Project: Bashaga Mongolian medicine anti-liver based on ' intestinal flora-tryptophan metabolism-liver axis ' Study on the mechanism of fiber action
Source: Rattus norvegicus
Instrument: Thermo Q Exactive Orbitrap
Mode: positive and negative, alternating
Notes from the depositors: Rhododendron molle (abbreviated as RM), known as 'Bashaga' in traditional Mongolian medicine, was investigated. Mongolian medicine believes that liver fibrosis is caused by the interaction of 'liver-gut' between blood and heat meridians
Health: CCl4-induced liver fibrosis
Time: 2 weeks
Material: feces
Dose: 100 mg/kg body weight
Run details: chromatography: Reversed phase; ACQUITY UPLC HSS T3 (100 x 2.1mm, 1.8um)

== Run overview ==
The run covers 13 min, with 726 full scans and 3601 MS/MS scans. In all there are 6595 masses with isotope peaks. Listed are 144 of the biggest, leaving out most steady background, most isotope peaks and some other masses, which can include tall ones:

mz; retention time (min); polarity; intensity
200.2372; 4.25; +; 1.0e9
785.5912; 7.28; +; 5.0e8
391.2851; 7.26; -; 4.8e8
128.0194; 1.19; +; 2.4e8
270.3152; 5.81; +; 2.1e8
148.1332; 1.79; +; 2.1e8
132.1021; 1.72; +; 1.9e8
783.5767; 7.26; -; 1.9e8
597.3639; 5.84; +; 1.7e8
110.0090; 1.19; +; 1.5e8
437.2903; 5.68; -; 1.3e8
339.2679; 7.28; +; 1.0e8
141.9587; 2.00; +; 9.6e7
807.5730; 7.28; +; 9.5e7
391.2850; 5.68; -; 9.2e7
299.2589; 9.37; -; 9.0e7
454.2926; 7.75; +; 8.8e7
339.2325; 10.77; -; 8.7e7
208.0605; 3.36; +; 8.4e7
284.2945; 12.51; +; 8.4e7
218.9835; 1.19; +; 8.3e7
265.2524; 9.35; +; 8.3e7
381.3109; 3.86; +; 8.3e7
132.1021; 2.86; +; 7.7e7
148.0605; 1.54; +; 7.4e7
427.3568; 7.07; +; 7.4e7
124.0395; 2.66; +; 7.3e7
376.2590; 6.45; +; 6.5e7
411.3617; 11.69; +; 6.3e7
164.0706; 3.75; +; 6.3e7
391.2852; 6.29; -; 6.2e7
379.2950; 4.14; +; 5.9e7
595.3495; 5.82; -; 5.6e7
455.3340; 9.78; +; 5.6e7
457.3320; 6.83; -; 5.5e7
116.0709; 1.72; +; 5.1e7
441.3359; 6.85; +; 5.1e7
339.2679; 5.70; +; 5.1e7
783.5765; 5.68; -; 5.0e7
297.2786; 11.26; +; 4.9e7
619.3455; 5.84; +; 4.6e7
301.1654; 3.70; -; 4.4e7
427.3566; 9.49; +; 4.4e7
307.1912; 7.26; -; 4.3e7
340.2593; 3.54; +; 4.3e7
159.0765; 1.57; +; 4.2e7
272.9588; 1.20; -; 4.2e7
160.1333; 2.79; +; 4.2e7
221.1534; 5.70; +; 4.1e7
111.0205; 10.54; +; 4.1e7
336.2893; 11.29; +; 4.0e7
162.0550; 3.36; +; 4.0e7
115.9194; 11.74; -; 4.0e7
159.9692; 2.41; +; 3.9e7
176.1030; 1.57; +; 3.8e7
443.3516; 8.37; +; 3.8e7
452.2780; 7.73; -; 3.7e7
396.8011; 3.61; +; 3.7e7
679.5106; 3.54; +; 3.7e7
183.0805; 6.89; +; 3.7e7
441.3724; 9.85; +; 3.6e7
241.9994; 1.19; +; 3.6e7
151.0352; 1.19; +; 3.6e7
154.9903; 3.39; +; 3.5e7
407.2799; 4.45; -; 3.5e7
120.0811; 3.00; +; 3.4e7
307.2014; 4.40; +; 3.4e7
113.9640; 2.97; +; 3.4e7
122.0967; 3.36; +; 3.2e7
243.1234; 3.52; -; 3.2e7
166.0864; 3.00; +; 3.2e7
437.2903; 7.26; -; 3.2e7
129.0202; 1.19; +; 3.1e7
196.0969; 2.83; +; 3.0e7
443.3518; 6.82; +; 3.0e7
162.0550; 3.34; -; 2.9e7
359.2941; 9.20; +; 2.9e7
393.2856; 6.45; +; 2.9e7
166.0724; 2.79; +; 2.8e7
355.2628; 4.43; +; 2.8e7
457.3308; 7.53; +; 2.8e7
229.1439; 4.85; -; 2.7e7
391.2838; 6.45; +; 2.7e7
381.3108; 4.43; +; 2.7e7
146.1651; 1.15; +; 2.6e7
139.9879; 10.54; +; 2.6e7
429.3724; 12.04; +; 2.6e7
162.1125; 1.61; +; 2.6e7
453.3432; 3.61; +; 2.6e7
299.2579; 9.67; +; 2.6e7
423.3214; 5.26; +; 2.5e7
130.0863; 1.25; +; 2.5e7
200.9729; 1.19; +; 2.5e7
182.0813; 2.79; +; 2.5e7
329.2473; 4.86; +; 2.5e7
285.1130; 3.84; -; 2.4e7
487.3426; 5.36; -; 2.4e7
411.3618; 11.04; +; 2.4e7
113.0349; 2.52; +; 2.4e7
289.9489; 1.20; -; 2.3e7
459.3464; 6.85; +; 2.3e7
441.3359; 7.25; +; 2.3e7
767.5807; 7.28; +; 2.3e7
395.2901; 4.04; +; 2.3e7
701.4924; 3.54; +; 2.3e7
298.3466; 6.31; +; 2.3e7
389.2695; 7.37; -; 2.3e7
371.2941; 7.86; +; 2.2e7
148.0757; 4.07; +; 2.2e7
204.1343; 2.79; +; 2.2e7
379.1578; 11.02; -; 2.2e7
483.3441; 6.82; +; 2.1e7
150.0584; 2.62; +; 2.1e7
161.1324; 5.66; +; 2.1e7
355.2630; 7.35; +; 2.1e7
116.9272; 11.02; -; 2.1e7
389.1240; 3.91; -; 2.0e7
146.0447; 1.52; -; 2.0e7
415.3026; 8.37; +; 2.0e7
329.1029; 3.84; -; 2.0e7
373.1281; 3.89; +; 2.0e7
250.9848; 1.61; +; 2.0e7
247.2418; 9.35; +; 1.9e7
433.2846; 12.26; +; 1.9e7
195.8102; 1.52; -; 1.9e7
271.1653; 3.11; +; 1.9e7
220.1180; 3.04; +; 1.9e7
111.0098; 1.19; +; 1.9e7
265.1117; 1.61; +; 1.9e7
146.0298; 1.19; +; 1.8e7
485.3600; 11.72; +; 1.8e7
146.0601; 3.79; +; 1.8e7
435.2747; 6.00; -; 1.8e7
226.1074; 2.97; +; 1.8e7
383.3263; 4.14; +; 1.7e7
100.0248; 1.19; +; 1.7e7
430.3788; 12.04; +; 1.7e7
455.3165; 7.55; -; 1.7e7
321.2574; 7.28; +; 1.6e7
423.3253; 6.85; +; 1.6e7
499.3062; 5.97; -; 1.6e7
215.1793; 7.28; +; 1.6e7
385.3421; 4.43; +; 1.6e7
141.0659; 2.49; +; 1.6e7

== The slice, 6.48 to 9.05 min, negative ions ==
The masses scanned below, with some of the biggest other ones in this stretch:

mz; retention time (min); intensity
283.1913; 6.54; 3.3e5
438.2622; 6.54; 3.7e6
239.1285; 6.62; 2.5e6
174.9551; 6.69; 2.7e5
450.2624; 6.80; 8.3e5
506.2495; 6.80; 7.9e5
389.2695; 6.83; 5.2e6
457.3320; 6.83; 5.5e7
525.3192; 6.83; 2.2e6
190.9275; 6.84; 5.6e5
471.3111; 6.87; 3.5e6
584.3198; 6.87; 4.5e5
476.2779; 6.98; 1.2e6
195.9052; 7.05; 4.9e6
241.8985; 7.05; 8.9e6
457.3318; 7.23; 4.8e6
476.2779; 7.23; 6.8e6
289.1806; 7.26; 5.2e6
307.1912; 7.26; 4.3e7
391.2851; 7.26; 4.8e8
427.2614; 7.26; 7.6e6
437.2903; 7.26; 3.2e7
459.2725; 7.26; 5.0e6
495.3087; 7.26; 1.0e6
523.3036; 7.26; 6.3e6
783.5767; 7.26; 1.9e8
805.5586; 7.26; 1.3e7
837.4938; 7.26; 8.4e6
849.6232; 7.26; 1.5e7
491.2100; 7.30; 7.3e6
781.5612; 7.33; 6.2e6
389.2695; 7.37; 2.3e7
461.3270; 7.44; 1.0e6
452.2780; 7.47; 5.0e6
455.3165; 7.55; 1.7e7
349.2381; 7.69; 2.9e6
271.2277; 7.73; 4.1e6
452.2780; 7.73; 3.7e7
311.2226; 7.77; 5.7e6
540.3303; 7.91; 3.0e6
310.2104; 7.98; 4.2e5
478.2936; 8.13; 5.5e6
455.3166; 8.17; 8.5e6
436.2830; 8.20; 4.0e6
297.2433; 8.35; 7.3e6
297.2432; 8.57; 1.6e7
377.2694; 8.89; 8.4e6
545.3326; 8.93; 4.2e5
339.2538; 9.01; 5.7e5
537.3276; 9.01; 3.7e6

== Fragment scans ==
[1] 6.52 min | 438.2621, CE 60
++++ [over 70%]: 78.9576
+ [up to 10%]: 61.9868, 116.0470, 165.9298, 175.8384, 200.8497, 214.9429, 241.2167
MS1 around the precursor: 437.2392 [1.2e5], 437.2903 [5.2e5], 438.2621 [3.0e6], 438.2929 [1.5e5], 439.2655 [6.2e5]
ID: Tentative composition C20H41NO7P-. A better scan would help confirm this.

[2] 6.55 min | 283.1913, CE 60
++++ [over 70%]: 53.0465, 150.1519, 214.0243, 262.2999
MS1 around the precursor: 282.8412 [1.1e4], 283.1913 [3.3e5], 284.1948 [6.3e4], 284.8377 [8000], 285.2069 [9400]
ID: The ion is C16H27O4-. Some main peaks are unassigned, so the spectrum may be mixed.

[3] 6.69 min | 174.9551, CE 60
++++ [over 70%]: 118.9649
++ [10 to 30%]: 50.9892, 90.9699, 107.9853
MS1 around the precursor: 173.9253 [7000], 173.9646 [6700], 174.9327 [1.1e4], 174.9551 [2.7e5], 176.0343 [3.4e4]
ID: Likely inorganic or metal-containing ion.

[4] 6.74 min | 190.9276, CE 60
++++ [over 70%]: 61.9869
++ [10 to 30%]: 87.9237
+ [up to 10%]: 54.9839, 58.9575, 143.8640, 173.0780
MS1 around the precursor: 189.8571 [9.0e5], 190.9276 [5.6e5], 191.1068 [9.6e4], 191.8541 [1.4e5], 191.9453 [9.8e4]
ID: Likely inorganic or metal-containing ion.

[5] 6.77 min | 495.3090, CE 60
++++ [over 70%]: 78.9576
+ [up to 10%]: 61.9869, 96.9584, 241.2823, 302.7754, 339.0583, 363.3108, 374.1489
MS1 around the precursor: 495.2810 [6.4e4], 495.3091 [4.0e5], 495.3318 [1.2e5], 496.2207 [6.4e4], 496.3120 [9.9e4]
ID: Tentative composition C29H44NaO5-. Another ion of the same compound would help confirm this. Some main peaks are unassigned, so the spectrum may be mixed.

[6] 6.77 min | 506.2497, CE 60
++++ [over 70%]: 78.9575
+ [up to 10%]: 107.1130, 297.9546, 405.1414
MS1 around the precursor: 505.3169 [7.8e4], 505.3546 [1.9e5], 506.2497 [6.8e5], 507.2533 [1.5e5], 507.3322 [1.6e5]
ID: The ion is C21H42NNaO9P-. Another ion of the same compound would help confirm this. Some main peaks are unassigned, so the spectrum may be mixed.

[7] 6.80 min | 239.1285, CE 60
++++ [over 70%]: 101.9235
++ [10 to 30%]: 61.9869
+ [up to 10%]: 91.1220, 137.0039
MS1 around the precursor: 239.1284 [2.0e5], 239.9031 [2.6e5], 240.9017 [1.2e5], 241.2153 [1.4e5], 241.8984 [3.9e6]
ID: Tentative composition C13H19O4-. Some main peaks are unassigned, so the spectrum may be mixed. The spectrum may be mixed.

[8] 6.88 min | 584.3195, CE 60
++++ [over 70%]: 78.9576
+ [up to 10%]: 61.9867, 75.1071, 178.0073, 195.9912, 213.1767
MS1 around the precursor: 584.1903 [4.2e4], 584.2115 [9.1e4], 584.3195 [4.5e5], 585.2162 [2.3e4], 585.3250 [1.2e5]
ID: Tentative composition C26H51NO11P-. Some main peaks are unassigned, so the spectrum may be mixed.

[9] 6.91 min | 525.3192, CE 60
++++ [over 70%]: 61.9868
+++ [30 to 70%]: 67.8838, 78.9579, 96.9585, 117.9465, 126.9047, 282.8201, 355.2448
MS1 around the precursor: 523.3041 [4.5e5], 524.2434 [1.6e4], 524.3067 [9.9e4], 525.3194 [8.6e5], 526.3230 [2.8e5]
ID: Tentative composition C30H46NaO6-. Another ion of the same compound would help confirm this. Some main peaks are unassigned, so the spectrum may be mixed.

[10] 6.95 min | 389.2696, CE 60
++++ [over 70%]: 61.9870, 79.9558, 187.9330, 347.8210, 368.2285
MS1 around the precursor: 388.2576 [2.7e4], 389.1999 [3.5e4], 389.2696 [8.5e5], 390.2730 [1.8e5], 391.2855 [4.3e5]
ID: Tentative composition C24H37O4-. Some main peaks are unassigned, so the spectrum may be mixed.

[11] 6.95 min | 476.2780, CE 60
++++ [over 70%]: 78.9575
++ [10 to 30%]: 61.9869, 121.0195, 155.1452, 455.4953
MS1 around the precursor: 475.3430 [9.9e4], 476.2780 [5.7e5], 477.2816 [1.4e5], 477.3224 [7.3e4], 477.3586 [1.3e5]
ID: Tentative composition C23H43NO7P-. Some main peaks are unassigned, so the spectrum may be mixed.

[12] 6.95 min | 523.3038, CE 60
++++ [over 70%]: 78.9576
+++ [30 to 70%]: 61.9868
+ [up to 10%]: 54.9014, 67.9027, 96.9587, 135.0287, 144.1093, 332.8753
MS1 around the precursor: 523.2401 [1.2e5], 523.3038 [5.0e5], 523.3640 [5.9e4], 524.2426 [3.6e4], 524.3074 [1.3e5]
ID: Tentative composition C25H48O9P-.

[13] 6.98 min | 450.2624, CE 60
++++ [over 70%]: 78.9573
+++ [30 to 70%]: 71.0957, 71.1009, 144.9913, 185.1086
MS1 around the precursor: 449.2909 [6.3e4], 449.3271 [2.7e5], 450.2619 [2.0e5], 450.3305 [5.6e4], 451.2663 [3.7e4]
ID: Tentative composition C21H41NO7P-. Some main peaks are unassigned, so the spectrum may be mixed.

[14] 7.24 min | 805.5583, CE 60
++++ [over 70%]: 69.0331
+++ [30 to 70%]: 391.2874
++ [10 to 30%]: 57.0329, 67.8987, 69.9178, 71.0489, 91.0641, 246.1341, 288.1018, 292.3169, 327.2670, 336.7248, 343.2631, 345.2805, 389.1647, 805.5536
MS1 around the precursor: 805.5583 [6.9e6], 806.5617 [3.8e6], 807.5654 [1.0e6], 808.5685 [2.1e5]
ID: The ion is C48H78NaO8-. Another ion of the same compound would help confirm this.
Peak formulas, by exact mass: m/z 69.0331 C2H6NaO-; m/z 288.1018 C16H16O5-•; m/z 343.2631 C21H36NaO2-; m/z 345.2805 C23H37O2-; m/z 391.2874 C24H39O4-

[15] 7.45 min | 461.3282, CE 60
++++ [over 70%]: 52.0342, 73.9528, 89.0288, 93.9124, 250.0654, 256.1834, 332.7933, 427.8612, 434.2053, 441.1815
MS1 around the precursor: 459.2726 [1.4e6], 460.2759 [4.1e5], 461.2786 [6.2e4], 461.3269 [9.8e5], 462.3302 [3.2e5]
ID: Tentative composition C28H45O5-. A better scan would help confirm this. Some main peaks are unassigned, so the spectrum may be mixed.

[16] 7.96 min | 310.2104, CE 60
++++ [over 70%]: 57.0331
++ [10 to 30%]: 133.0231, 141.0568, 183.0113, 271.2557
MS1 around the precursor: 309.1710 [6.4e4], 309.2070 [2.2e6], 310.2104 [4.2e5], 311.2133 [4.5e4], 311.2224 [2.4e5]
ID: Tentative composition C18H29O4-. What was isolated is the M+1 isotope of that ion.

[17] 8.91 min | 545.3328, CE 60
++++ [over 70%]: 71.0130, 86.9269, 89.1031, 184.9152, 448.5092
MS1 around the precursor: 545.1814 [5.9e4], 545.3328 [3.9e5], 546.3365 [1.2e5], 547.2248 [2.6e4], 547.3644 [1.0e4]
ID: Tentative composition C28H49O10-. Some main peaks are unassigned, so the spectrum may be mixed.

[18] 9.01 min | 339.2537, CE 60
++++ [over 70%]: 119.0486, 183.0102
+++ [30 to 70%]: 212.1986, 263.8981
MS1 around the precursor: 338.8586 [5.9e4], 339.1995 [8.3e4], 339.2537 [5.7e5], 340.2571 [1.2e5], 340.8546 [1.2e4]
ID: Tentative composition C20H35O4-. Some main peaks are unassigned, so the spectrum may be mixed.

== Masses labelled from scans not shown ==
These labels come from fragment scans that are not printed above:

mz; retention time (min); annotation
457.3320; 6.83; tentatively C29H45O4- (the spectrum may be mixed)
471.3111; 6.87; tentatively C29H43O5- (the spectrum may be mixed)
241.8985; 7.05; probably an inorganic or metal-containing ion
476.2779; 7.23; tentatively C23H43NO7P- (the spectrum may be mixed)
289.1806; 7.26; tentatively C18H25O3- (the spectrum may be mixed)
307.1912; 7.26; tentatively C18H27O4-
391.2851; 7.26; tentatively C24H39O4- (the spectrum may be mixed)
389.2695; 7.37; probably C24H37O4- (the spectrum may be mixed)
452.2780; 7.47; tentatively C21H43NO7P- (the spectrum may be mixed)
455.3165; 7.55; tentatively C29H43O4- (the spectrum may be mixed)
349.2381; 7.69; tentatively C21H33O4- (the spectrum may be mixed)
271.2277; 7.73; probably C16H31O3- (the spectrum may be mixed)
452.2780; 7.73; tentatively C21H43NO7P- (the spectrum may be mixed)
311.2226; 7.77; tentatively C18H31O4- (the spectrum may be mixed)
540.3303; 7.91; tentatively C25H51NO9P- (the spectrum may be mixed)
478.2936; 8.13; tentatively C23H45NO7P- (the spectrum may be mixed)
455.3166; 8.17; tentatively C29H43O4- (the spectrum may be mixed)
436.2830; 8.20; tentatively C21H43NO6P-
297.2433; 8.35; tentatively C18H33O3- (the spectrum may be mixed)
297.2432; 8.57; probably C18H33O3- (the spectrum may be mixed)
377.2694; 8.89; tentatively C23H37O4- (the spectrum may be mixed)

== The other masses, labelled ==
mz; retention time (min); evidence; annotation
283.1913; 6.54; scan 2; probably C16H27O4- (the spectrum may be mixed)
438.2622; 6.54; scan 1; tentatively C20H41NO7P-
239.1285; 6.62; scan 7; tentatively C13H19O4- (the spectrum may be mixed)
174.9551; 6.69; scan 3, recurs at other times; probably an inorganic or metal-containing ion (perhaps background, or a peak's tail)
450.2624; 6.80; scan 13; tentatively C21H41NO7P- (the spectrum may be mixed)
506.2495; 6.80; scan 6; probably C21H42NNaO9P- (the spectrum may be mixed)
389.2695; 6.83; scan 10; tentatively C24H37O4- (the spectrum may be mixed)
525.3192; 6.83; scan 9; tentatively C30H46NaO6- (the spectrum may be mixed)
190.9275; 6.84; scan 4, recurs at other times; probably an inorganic or metal-containing ion (perhaps background, or a peak's tail)
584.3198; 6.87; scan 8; tentatively C26H51NO11P- (the spectrum may be mixed)
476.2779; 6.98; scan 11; tentatively C23H43NO7P- (the spectrum may be mixed)
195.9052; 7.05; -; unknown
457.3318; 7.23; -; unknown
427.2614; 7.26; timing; probably [M+Cl]- of the molecule that gives 391.2851 (tentatively C24H40O4)
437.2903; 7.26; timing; probably [M+HCOO]- of the molecule that gives 391.2851 (tentatively C24H40O4)
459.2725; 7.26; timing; probably [M-H+HCOONa]- of the molecule that gives 391.2851 (tentatively C24H40O4)
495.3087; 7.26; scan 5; tentatively C29H44NaO5- (the spectrum may be mixed)
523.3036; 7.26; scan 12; tentatively C25H48O9P-
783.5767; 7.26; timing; probably [2M-H]- of the molecule that gives 391.2851 (tentatively C24H40O4)
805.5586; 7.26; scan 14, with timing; probably [2M+Na-2H]- of the molecule that gives 391.2851 (tentatively C24H40O4)
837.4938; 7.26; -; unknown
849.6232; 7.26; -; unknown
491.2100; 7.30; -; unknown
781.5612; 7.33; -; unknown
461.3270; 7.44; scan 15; tentatively C28H45O5- (the spectrum may be mixed)
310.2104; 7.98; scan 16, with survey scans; probably an isotope peak of 309.2070
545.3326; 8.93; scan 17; tentatively C28H49O10- (the spectrum may be mixed)
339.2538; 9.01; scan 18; tentatively C20H35O4- (the spectrum may be mixed)
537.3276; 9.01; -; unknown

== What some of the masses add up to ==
- At 7.26 min, 6 masses probably come from one molecule, C24H40O4: 391.2851 [M-H]-, 437.2903 [M+HCOO]-, 427.2614 [M+Cl]-, 459.2725 [M-H+HCOONa]-, 783.5767 [2M-H]- and 805.5586 [2M+Na-2H]-.